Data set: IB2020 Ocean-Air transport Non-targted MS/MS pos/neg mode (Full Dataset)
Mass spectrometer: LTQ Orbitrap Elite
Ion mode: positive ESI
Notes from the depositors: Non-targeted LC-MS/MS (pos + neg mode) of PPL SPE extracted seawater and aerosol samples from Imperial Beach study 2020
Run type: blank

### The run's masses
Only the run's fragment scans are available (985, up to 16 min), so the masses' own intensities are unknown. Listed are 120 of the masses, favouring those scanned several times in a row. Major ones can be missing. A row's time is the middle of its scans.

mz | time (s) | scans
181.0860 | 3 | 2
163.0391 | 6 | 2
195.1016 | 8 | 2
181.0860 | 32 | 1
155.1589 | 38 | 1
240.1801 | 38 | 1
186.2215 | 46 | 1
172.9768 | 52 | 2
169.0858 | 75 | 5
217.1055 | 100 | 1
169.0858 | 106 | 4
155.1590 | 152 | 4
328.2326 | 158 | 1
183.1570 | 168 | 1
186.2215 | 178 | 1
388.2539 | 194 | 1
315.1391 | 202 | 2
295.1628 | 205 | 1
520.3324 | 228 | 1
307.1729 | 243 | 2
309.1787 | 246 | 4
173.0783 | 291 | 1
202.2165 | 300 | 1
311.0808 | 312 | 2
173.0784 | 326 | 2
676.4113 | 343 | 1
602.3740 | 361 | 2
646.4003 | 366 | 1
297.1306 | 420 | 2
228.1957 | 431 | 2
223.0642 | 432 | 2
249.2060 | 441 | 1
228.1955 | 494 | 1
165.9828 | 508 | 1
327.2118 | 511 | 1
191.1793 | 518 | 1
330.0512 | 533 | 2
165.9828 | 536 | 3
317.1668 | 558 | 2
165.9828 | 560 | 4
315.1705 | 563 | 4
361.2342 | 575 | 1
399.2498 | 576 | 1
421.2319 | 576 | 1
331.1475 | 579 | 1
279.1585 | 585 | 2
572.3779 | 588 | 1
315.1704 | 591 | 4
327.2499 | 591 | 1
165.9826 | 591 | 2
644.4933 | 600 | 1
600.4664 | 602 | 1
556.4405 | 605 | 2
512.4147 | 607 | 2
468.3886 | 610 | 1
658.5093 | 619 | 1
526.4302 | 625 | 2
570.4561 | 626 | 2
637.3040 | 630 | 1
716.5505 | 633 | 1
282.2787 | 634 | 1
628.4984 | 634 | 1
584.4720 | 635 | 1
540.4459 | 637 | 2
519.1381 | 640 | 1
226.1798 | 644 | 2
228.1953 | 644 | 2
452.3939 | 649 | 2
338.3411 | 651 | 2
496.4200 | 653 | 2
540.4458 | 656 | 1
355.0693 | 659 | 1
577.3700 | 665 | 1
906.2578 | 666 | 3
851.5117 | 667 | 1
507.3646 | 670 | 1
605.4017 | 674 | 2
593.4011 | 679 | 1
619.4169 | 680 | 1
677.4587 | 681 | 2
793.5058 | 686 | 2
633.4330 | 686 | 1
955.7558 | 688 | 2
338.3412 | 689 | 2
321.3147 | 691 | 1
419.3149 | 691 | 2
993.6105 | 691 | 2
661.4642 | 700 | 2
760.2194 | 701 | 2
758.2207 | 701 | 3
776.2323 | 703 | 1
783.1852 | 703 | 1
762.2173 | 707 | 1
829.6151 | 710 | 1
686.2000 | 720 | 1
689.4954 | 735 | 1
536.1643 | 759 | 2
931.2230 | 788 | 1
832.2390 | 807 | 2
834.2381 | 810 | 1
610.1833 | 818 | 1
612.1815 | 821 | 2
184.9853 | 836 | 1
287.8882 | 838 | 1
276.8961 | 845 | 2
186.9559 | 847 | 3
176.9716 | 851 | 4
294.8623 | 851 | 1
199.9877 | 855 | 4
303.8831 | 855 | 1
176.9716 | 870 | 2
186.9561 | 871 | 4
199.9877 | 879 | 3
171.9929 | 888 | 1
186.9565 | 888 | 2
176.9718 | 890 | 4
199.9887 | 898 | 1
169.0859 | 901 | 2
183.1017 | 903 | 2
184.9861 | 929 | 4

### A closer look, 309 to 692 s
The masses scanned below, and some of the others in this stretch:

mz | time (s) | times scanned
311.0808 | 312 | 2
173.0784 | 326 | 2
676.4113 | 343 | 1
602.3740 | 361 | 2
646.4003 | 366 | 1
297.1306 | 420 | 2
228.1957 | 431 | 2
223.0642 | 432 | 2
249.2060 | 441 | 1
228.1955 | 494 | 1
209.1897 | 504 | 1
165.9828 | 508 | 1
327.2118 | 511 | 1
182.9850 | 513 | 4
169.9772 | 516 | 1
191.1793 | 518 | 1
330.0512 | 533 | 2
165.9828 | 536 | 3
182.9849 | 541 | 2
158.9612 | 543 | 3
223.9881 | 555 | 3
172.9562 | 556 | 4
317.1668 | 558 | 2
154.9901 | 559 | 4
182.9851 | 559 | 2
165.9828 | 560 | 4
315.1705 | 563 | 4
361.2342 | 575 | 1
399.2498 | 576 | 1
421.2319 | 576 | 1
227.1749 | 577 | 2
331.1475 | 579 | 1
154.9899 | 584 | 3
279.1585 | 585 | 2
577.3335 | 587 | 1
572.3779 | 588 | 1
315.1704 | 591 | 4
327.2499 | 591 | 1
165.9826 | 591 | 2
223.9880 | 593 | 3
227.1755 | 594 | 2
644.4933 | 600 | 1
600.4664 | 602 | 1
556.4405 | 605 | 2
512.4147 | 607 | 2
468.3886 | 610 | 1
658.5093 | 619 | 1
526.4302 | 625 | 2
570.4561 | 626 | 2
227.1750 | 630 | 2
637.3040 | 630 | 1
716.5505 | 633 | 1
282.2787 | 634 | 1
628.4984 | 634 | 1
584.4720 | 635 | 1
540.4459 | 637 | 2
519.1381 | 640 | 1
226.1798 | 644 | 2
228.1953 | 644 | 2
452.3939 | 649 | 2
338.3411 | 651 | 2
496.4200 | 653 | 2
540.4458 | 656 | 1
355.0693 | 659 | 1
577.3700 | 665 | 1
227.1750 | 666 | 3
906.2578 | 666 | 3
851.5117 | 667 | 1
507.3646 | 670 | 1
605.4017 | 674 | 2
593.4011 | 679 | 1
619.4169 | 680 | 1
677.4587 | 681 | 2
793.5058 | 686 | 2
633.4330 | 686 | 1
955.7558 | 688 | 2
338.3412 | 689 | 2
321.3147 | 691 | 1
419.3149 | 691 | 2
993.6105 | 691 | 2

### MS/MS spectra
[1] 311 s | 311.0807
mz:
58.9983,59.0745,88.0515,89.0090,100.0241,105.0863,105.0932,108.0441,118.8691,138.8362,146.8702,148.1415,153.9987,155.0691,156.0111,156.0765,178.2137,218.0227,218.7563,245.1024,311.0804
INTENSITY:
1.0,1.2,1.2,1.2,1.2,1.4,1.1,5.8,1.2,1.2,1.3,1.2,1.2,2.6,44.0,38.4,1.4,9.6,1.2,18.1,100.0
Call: [M+H]+, C12H14N4O4S, COc1cc(NS(=O)(=O)c2ccc(N)cc2)nc(OC)n1, Sulfadimethoxine [level 2].
Annotated peaks:
  311.0804 precursor
  245.1024 C12H13N4O2+ (H2O2S lost)
  218.0227 C6H8N3O4S+ (piece *S(=O)(=O)Nc1cc(OC)nc(OC)n1)
  156.0765 C6H10N3O2+ (piece *Nc1cc(OC)nc(OC)n1)
  156.0111 C6H6NO2S+ (piece *S(=O)(=O)c1ccc(N)cc1)
  108.0441 C6H6NO+

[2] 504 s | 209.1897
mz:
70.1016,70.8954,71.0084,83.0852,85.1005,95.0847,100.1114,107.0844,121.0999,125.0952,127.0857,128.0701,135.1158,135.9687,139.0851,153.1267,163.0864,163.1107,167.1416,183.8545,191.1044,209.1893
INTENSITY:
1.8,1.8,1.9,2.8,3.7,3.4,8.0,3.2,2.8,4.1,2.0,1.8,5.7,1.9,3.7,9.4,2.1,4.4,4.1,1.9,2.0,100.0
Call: Ion formula C14H25O+; adduct and structure open. Confidence 0.99.
Annotated peaks:
  209.1893 precursor
  167.1416 C11H19O+ (C3H6 lost)
  153.1267 C10H17O+ (C4H8 lost)
  135.1158 C10H15+ (C4H10O lost)
  125.0952 C8H13O+ (C6H12 lost)
  121.0999 C9H13+ (C5H12O lost)
  107.0844 C8H11+
  95.0847 C7H11+
  85.1005 C6H13+
  83.0852 C6H11+

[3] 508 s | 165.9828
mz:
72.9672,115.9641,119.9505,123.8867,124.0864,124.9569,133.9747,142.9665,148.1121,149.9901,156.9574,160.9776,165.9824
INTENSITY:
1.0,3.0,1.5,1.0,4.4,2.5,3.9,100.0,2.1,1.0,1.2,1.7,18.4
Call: Reads as inorganic or metal-containing ion. Confidence 0.80.

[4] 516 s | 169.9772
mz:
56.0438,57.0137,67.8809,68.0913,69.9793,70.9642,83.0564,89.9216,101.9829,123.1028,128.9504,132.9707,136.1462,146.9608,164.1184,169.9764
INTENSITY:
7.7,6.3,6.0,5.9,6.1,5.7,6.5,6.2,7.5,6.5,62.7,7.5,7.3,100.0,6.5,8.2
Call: Reads as inorganic or metal-containing ion. A better scan would help confirm this. Confidence 0.78.

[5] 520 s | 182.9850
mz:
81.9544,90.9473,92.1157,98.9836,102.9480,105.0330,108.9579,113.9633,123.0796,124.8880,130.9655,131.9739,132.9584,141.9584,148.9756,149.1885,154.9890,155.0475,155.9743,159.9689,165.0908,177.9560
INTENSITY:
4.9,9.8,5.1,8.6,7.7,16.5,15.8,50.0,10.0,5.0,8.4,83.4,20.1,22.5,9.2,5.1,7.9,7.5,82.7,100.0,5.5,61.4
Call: Reads as inorganic or metal-containing ion. Confidence 0.80.

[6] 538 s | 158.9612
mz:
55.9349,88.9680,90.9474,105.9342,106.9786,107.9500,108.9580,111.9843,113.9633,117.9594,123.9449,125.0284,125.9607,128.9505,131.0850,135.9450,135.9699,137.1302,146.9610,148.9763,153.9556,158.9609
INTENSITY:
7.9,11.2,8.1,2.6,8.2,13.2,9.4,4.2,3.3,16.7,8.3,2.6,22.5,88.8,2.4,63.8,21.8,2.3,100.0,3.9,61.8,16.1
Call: Reads as inorganic or metal-containing ion. Confidence 0.80.

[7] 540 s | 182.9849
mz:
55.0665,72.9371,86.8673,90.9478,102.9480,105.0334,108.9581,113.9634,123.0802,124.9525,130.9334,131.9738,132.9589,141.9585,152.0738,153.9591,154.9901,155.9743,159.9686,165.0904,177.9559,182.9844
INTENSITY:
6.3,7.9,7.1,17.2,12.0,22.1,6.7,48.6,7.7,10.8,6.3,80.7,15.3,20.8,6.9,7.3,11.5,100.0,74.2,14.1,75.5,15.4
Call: Reads as inorganic or metal-containing ion. Confidence 0.80.

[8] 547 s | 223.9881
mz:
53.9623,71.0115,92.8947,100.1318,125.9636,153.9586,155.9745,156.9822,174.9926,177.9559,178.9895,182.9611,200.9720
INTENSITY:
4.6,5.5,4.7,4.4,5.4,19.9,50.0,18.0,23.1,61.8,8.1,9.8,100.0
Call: Reads as inorganic or metal-containing ion. Confidence 0.80.

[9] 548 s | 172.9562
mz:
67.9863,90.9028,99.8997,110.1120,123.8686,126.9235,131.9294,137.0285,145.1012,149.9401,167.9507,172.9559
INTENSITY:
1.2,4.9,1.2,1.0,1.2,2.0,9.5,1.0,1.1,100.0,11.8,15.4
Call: Reads as inorganic or metal-containing ion. Confidence 0.80.

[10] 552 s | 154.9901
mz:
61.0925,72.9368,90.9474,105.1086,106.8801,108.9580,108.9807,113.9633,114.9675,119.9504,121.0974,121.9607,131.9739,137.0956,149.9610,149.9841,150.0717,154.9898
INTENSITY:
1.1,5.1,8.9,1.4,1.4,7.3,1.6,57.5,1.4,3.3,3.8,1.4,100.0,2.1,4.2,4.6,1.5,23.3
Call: Reads as inorganic or metal-containing ion. Confidence 0.80.

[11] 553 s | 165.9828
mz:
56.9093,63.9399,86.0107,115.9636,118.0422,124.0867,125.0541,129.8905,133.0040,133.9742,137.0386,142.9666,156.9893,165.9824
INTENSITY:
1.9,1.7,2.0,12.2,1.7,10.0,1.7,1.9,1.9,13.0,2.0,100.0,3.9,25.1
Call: Reads as inorganic or metal-containing ion. Confidence 0.80.

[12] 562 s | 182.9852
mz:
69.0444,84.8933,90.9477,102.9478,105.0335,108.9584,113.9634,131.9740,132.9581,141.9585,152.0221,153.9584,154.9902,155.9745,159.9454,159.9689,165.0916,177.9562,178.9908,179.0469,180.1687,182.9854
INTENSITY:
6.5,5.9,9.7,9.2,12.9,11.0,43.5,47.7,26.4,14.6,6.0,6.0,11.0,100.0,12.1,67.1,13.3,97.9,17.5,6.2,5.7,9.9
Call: Reads as inorganic or metal-containing ion. Confidence 0.80.

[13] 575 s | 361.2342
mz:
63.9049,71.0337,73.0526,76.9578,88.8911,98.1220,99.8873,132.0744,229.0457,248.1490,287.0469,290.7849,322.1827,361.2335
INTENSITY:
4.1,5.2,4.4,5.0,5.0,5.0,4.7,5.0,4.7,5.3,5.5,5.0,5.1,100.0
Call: Ion formula C20H34NaO4+; adduct and structure open. A better scan would help confirm this.

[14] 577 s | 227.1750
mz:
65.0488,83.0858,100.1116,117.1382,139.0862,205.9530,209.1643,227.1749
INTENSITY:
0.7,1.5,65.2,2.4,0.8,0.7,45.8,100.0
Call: Ion formula C12H23N2O2+; adduct and structure open. Confidence 1.00.
Annotated peaks:
  227.1749 precursor
  209.1643 C12H21N2O+ (H2O lost)
  100.1116 C6H14N+

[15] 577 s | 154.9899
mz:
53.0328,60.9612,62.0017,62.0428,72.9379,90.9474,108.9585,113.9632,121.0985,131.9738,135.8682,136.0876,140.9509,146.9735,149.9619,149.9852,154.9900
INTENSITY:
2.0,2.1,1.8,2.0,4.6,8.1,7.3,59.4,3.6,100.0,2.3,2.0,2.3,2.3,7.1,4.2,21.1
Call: Reads as inorganic or metal-containing ion. Confidence 0.80.

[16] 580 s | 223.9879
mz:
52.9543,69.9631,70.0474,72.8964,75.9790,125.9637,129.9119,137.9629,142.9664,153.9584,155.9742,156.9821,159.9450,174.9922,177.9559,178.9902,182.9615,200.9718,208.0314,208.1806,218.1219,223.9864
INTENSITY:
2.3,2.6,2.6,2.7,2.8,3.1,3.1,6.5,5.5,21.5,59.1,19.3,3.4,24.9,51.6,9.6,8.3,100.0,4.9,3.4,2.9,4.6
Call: Reads as inorganic or metal-containing ion. Confidence 0.80.

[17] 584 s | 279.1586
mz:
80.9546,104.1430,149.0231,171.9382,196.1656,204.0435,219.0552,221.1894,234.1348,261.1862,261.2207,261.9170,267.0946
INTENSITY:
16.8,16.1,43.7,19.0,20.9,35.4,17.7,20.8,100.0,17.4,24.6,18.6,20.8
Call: Ion formula C16H23O4+; adduct and structure open. A better scan would help confirm this.

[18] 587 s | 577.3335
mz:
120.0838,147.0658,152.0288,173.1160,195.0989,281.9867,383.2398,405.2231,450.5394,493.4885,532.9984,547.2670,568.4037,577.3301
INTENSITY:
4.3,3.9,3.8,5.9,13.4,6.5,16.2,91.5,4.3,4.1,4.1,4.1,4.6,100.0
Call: Ion formula probably C30H50NaO9+.
Annotated peaks:
  577.3301 precursor
  405.2231 C21H34NaO6+
  195.0989 C9H16NaO3+
  173.1160 C9H17O3+
  147.0658 C6H11O4+

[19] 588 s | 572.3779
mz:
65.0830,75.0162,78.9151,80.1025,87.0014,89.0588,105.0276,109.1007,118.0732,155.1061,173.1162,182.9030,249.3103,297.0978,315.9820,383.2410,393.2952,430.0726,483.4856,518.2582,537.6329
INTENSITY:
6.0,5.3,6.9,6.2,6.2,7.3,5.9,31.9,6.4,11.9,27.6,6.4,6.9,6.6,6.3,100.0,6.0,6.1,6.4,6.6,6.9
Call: Ion formula probably C30H54NO9+.
Annotated peaks:
  383.2410 C21H35O6+
  297.0978 C14H17O7+
  173.1162 C9H17O3+
  155.1061 C9H15O2+
  109.1007 C8H13+
  89.0588 C4H9O2+

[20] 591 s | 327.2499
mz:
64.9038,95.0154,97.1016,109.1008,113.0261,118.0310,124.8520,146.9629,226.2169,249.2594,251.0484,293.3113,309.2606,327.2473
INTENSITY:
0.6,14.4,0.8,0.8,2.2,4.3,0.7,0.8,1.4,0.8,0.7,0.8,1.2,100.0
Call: Ion formula C17H36NaO4+; adduct and structure open. Another ion of the same compound would help confirm this.

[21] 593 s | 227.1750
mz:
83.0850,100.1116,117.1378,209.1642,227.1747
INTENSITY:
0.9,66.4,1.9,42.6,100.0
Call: Tentatively 1,8-diazacyclotetradecane-2,7-dione, O=C1CCCCC(=O)NCCCCCCN1 (C12H22N2O2, [M+H]+). Confidence 0.65.
Ranked candidates for C12H22N2O2 [M+H]+:
  0.65 1,8-diazacyclotetradecane-2,7-dione, O=C1CCCCC(=O)NCCCCCCN1
  0.35 none of these
Annotated peaks:
  227.1747 precursor
  209.1642 C12H21N2O+ (H2O lost)
  100.1116 C6H14N+

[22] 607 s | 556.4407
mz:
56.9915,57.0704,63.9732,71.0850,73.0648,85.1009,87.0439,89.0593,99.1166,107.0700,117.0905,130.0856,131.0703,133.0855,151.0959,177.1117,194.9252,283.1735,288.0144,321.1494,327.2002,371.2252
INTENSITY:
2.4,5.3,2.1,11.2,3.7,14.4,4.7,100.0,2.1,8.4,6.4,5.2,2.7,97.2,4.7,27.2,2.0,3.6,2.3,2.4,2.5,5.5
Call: Ion formula C28H62NO9+; adduct and structure open. Confidence 1.00. Likely class: Organooxygen compounds.
Annotated peaks:
  371.2252 C16H35O9+
  177.1117 C8H17O4+
  151.0959 C6H15O4+
  133.0855 C6H13O3+
  117.0905 C6H13O2+
  107.0700 C4H11O3+
  89.0593 C4H9O2+
  87.0439 C4H7O2+
  85.1009 C6H13+
  71.0850 C5H11+
  57.0704 C4H9+

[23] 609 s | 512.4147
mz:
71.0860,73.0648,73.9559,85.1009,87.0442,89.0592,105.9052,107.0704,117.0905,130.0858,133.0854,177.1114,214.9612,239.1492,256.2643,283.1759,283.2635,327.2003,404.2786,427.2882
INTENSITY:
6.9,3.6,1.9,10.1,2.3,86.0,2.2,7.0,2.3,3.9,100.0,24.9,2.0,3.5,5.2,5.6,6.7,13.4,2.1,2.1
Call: Ion C26H58NO8+, likely [M+NH4]+ of C26H54O8; structure open. Confidence 0.94. Likely class: Organooxygen compounds.
Annotated peaks:
  327.2003 C14H31O8+
  283.1759 C12H27O7+
  256.2643 C16H34NO+
  177.1114 C8H17O4+
  133.0854 C6H13O3+
  107.0704 C4H11O3+
  89.0592 C4H9O2+
  85.1009 C6H13+
  71.0860 C5H11+

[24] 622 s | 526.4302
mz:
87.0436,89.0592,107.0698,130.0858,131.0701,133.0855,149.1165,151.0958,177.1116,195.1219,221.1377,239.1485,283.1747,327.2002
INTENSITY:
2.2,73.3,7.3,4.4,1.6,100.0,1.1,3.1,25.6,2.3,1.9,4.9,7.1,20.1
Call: Ion C27H60NO8+, likely [M+NH4]+ of C27H56O8; structure open. Confidence 0.99.
Ranked candidates for C27H56O8 [M+NH4]+:
  0.19 CCCCCCCCCCCCCOCCOCCOCCOCCOCCOCCOCCO
  0.10 CCCCCCCCCCCC(C)OCCOCCOCCOCCOCCOCCOCCO (in silico)
  0.71 none of these
Annotated peaks:
  327.2002 C14H31O8+
  283.1747 C12H27O7+
  239.1485 C10H23O6+
  107.0698 C4H11O3+

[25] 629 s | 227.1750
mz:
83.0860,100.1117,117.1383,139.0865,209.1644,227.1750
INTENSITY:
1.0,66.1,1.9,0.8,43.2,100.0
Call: Ion formula C12H23N2O2+; adduct and structure open. Confidence 1.00.
Annotated peaks:
  227.1750 precursor
  209.1644 C12H21N2O+ (H2O lost)
  100.1117 C6H14N+

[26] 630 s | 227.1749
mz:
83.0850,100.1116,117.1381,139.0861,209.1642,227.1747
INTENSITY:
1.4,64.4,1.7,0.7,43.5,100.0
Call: Ion formula C12H23N2O2+; adduct and structure open. Confidence 1.00.
Annotated peaks:
  227.1747 precursor
  209.1642 C12H21N2O+ (H2O lost)
  100.1116 C6H14N+

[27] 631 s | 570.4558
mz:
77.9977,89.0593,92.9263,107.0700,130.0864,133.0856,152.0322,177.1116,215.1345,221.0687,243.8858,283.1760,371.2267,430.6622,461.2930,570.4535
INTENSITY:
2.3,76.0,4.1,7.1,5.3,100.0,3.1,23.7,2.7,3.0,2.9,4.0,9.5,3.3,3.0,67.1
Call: Ion C29H64NO9+, likely [M+NH4]+ of C29H60O9; structure open. Confidence 0.94.
Ranked candidates for C29H60O9 [M+NH4]+:
  0.26 CCCCCCCCCCCC(C)OCCOCCOCCOCCOCCOCCOCCOCCO
  0.14 CCCCCCCCCCCCCOCCOCCOCCOCCOCCOCCOCCOCCO
  0.04 CCCCCCCCCCC(CC)OCCOCCOCCOCCOCCOCCOCCOCCO (in silico)
  0.03 CCCCCCC(CCCCCC)OCCOCCOCCOCCOCCOCCOCCOCCO (in silico)
  0.53 none of these
Annotated peaks:
  570.4535 precursor
  371.2267 C16H35O9+
  177.1116 C8H17O4+
  133.0856 C6H13O3+
  107.0700 C4H11O3+
  89.0593 C4H9O2+

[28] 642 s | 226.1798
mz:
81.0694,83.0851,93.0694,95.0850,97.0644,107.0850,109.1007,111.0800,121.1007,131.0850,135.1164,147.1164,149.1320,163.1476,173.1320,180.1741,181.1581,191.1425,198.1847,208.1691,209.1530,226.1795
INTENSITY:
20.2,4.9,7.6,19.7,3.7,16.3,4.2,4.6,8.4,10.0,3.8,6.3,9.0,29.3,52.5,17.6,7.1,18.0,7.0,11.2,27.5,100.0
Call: Ion formula C13H24NO2+; adduct and structure open. Confidence 1.00.
Annotated peaks:
  226.1795 precursor
  209.1530 C13H21O2+ (NH3 lost)
  208.1691 C13H22NO+ (H2O lost)
  198.1847 C12H24NO+ (CO lost)
  191.1425 C13H19O+ (H2O + NH3 lost)
  181.1581 C12H21O+ (CH3NO lost)
  180.1741 C12H22N+ (CH2O2 lost)
  173.1320 C13H17+ (2 H2O + NH3 lost)
  163.1476 C12H19+ (CH5NO2 lost)
  149.1320 C11H17+ (C2H7NO2 lost)
  147.1164 C11H15+
  135.1164 C10H15+ (C3H9NO2 lost)
  131.0850 C10H11+
  121.1007 C9H13+
  111.0800 C7H11O+
  109.1007 C8H13+
  107.0850 C8H11+
  97.0644 C6H9O+
  95.0850 C7H11+
  93.0694 C7H9+
  83.0851 C6H11+
  81.0694 C6H9+

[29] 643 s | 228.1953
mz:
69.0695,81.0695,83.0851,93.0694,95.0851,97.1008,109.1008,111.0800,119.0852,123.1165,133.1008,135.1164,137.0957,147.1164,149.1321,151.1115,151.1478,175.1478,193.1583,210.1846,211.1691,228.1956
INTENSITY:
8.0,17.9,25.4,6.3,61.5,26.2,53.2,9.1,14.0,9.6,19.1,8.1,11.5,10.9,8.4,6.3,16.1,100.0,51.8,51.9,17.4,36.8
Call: Ion formula C13H26NO2+; adduct and structure open. Confidence 1.00.
Annotated peaks:
  228.1956 precursor
  211.1691 C13H23O2+ (NH3 lost)
  210.1846 C13H24NO+ (H2O lost)
  193.1583 C13H21O+ (H2O + NH3 lost)
  175.1478 C13H19+ (2 H2O + NH3 lost)
  151.1478 C11H19+ (C2H7NO2 lost)
  151.1115 C10H15O+
  149.1321 C11H17+
  147.1164 C11H15+
  135.1164 C10H15+
  133.1008 C10H13+
  123.1165 C9H15+
  119.0852 C9H11+
  111.0800 C7H11O+
  109.1008 C8H13+
  97.1008 C7H13+
  95.0851 C7H11+
  93.0694 C7H9+
  83.0851 C6H11+
  81.0695 C6H9+
  69.0695 C5H9+

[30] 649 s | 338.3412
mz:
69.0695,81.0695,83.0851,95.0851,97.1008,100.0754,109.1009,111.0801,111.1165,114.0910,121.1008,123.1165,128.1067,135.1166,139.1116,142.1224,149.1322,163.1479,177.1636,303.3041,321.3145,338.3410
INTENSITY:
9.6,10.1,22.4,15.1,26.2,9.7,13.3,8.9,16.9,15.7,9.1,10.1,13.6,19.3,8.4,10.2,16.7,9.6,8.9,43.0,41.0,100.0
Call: [M+H]+ of FA 22:1 amide, C22H43NO; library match, given at the level the spectrum supports.
Annotated peaks:
  338.3410 precursor
  321.3145 C22H41O+ (NH3 lost)
  303.3041 C22H39+ (H2O + NH3 lost)
  177.1636 C13H21+
  163.1479 C12H19+
  149.1322 C11H17+
  142.1224 C8H16NO+
  139.1116 C9H15O+
  135.1166 C10H15+
  128.1067 C7H14NO+
  123.1165 C9H15+
  121.1008 C9H13+
  114.0910 C6H12NO+
  111.1165 C8H15+
  111.0801 C7H11O+
  109.1009 C8H13+
  100.0754 C5H10NO+
  97.1008 C7H13+
  95.0851 C7H11+
  83.0851 C6H11+
  81.0695 C6H9+
  69.0695 C5H9+

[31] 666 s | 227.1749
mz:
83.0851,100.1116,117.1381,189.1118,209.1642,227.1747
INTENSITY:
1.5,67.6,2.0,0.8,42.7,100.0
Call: Ion formula C12H23N2O2+; adduct and structure open. Confidence 1.00.
Annotated peaks:
  227.1747 precursor
  209.1642 C12H21N2O+ (H2O lost)
  100.1116 C6H14N+

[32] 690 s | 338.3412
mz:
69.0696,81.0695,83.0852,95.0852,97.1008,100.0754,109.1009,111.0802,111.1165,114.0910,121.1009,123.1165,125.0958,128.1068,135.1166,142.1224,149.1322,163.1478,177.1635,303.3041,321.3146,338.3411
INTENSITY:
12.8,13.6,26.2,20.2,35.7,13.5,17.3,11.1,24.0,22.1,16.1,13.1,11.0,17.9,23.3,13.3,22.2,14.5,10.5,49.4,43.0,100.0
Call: [M+H]+ of FA 22:1 amide, C22H43NO; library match, given at the level the spectrum supports.
Annotated peaks:
  338.3411 precursor
  321.3146 C22H41O+ (NH3 lost)
  303.3041 C22H39+ (H2O + NH3 lost)
  177.1635 C13H21+
  163.1478 C12H19+
  149.1322 C11H17+
  142.1224 C8H16NO+
  135.1166 C10H15+
  128.1068 C7H14NO+
  125.0958 C8H13O+
  123.1165 C9H15+
  121.1009 C9H13+
  114.0910 C6H12NO+
  111.1165 C8H15+
  111.0802 C7H11O+
  109.1009 C8H13+
  100.0754 C5H10NO+
  97.1008 C7H13+
  95.0852 C7H11+
  83.0852 C6H11+
  81.0695 C6H9+

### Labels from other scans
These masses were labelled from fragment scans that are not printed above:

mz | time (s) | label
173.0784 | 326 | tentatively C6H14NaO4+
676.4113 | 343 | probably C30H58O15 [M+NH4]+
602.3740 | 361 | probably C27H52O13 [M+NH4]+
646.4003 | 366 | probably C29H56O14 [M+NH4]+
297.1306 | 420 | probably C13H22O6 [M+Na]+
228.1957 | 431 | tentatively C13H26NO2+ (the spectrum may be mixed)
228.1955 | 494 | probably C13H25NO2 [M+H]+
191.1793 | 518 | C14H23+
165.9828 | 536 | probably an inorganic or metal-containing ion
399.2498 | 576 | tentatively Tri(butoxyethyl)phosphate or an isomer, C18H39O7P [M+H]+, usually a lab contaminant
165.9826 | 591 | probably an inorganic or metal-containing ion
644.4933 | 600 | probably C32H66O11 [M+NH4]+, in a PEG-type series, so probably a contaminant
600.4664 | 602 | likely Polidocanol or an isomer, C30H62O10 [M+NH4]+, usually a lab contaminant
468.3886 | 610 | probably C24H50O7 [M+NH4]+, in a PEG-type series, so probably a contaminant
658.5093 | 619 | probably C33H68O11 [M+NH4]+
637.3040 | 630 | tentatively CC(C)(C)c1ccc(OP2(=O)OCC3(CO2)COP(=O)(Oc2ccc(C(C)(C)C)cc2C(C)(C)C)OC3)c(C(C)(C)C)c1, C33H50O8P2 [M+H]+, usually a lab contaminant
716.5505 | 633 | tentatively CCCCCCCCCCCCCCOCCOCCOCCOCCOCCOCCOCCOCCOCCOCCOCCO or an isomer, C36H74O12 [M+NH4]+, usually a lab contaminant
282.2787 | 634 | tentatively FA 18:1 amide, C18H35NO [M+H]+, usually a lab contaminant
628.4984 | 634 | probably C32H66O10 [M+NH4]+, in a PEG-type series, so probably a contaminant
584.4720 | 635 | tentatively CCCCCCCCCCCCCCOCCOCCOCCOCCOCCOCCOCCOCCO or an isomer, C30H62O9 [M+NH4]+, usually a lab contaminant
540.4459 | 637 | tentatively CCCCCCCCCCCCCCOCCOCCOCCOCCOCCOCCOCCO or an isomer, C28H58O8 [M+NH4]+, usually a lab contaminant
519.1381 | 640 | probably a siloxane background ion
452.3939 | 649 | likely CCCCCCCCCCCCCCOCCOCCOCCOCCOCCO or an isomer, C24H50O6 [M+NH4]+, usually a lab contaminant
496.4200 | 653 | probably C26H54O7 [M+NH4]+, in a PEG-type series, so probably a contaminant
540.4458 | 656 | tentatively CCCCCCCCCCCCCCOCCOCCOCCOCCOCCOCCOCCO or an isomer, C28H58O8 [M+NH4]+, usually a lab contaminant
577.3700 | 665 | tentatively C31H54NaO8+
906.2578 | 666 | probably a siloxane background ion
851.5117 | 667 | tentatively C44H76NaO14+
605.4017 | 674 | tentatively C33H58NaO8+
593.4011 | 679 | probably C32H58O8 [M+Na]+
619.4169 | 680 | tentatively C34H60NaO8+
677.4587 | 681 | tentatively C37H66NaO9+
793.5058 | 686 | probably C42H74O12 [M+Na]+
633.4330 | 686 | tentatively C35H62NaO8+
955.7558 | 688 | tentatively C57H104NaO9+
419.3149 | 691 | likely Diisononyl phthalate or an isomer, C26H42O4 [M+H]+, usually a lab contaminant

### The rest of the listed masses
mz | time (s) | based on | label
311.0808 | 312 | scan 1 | putatively Sulfadimethoxine, C12H14N4O4S [M+H]+, often an added standard
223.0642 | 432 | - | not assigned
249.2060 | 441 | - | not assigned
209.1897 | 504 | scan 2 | C14H25O+
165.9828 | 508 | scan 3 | probably an inorganic or metal-containing ion
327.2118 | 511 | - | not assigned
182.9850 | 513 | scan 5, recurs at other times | probably an inorganic or metal-containing ion (perhaps background, or a peak's tail)
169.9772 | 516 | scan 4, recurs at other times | probably an inorganic or metal-containing ion (perhaps background, or a peak's tail)
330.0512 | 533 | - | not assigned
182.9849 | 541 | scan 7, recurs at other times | probably an inorganic or metal-containing ion (perhaps background, or a peak's tail)
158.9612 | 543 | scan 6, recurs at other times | probably an inorganic or metal-containing ion (perhaps background, or a peak's tail)
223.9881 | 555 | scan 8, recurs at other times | probably an inorganic or metal-containing ion (perhaps background, or a peak's tail)
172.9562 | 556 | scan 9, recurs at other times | probably an inorganic or metal-containing ion (perhaps background, or a peak's tail)
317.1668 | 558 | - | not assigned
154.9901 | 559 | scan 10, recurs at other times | probably an inorganic or metal-containing ion (perhaps background, or a peak's tail)
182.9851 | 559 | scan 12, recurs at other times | probably an inorganic or metal-containing ion (perhaps background, or a peak's tail)
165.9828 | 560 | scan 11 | probably an inorganic or metal-containing ion
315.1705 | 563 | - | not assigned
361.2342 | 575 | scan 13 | probably C20H34NaO4+
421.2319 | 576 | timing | probably [M+Na]+ of the molecule that gives 399.2498 (tentatively Tri(butoxyethyl)phosphate or an isomer), usually a lab contaminant
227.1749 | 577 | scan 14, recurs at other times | C12H23N2O2+ (perhaps background, or a peak's tail)
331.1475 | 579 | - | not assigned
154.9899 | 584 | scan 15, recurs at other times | probably an inorganic or metal-containing ion (perhaps background, or a peak's tail)
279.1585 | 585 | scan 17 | probably C16H23O4+
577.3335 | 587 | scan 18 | tentatively C30H50NaO9+
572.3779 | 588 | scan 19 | tentatively C30H54NO9+
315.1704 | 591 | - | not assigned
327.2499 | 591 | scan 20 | probably C17H36NaO4+
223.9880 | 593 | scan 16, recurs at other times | probably an inorganic or metal-containing ion (perhaps background, or a peak's tail)
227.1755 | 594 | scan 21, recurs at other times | tentatively 1,8-diazacyclotetradecane-2,7-dione, C12H22N2O2 [M+H]+, usually a lab contaminant (perhaps background, or a peak's tail)
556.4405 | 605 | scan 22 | C28H62NO9+, in a PEG-type series, so probably a contaminant
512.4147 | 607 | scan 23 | probably C26H54O8 [M+NH4]+, in a PEG-type series, so probably a contaminant
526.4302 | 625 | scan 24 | probably C27H56O8 [M+NH4]+
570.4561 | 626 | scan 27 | probably C29H60O9 [M+NH4]+
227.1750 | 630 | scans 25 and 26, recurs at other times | C12H23N2O2+ (perhaps background, or a peak's tail)
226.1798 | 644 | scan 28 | C13H24NO2+
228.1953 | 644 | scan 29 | C13H26NO2+
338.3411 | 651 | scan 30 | putatively FA 22:1 amide, C22H43NO [M+H]+, usually a lab contaminant
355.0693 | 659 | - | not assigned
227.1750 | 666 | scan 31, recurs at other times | C12H23N2O2+ (perhaps background, or a peak's tail)
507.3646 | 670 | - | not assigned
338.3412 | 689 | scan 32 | putatively FA 22:1 amide, C22H43NO [M+H]+, usually a lab contaminant
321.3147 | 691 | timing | probably [M+H-NH3]+ of the molecule that gives 338.3412 (putatively FA 22:1 amide), usually a lab contaminant
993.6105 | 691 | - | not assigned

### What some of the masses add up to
- At 576 s, 2 masses probably come from one molecule, tentatively Tri(butoxyethyl)phosphate or an isomer (C18H39O7P), usually a lab contaminant: 399.2498 [M+H]+ and 421.2319 [M+Na]+.
- At 689 s, 2 masses probably come from one molecule, putatively FA 22:1 amide (C22H43NO), usually a lab contaminant: 338.3412 [M+H]+ and 321.3147 [M+H-NH3]+.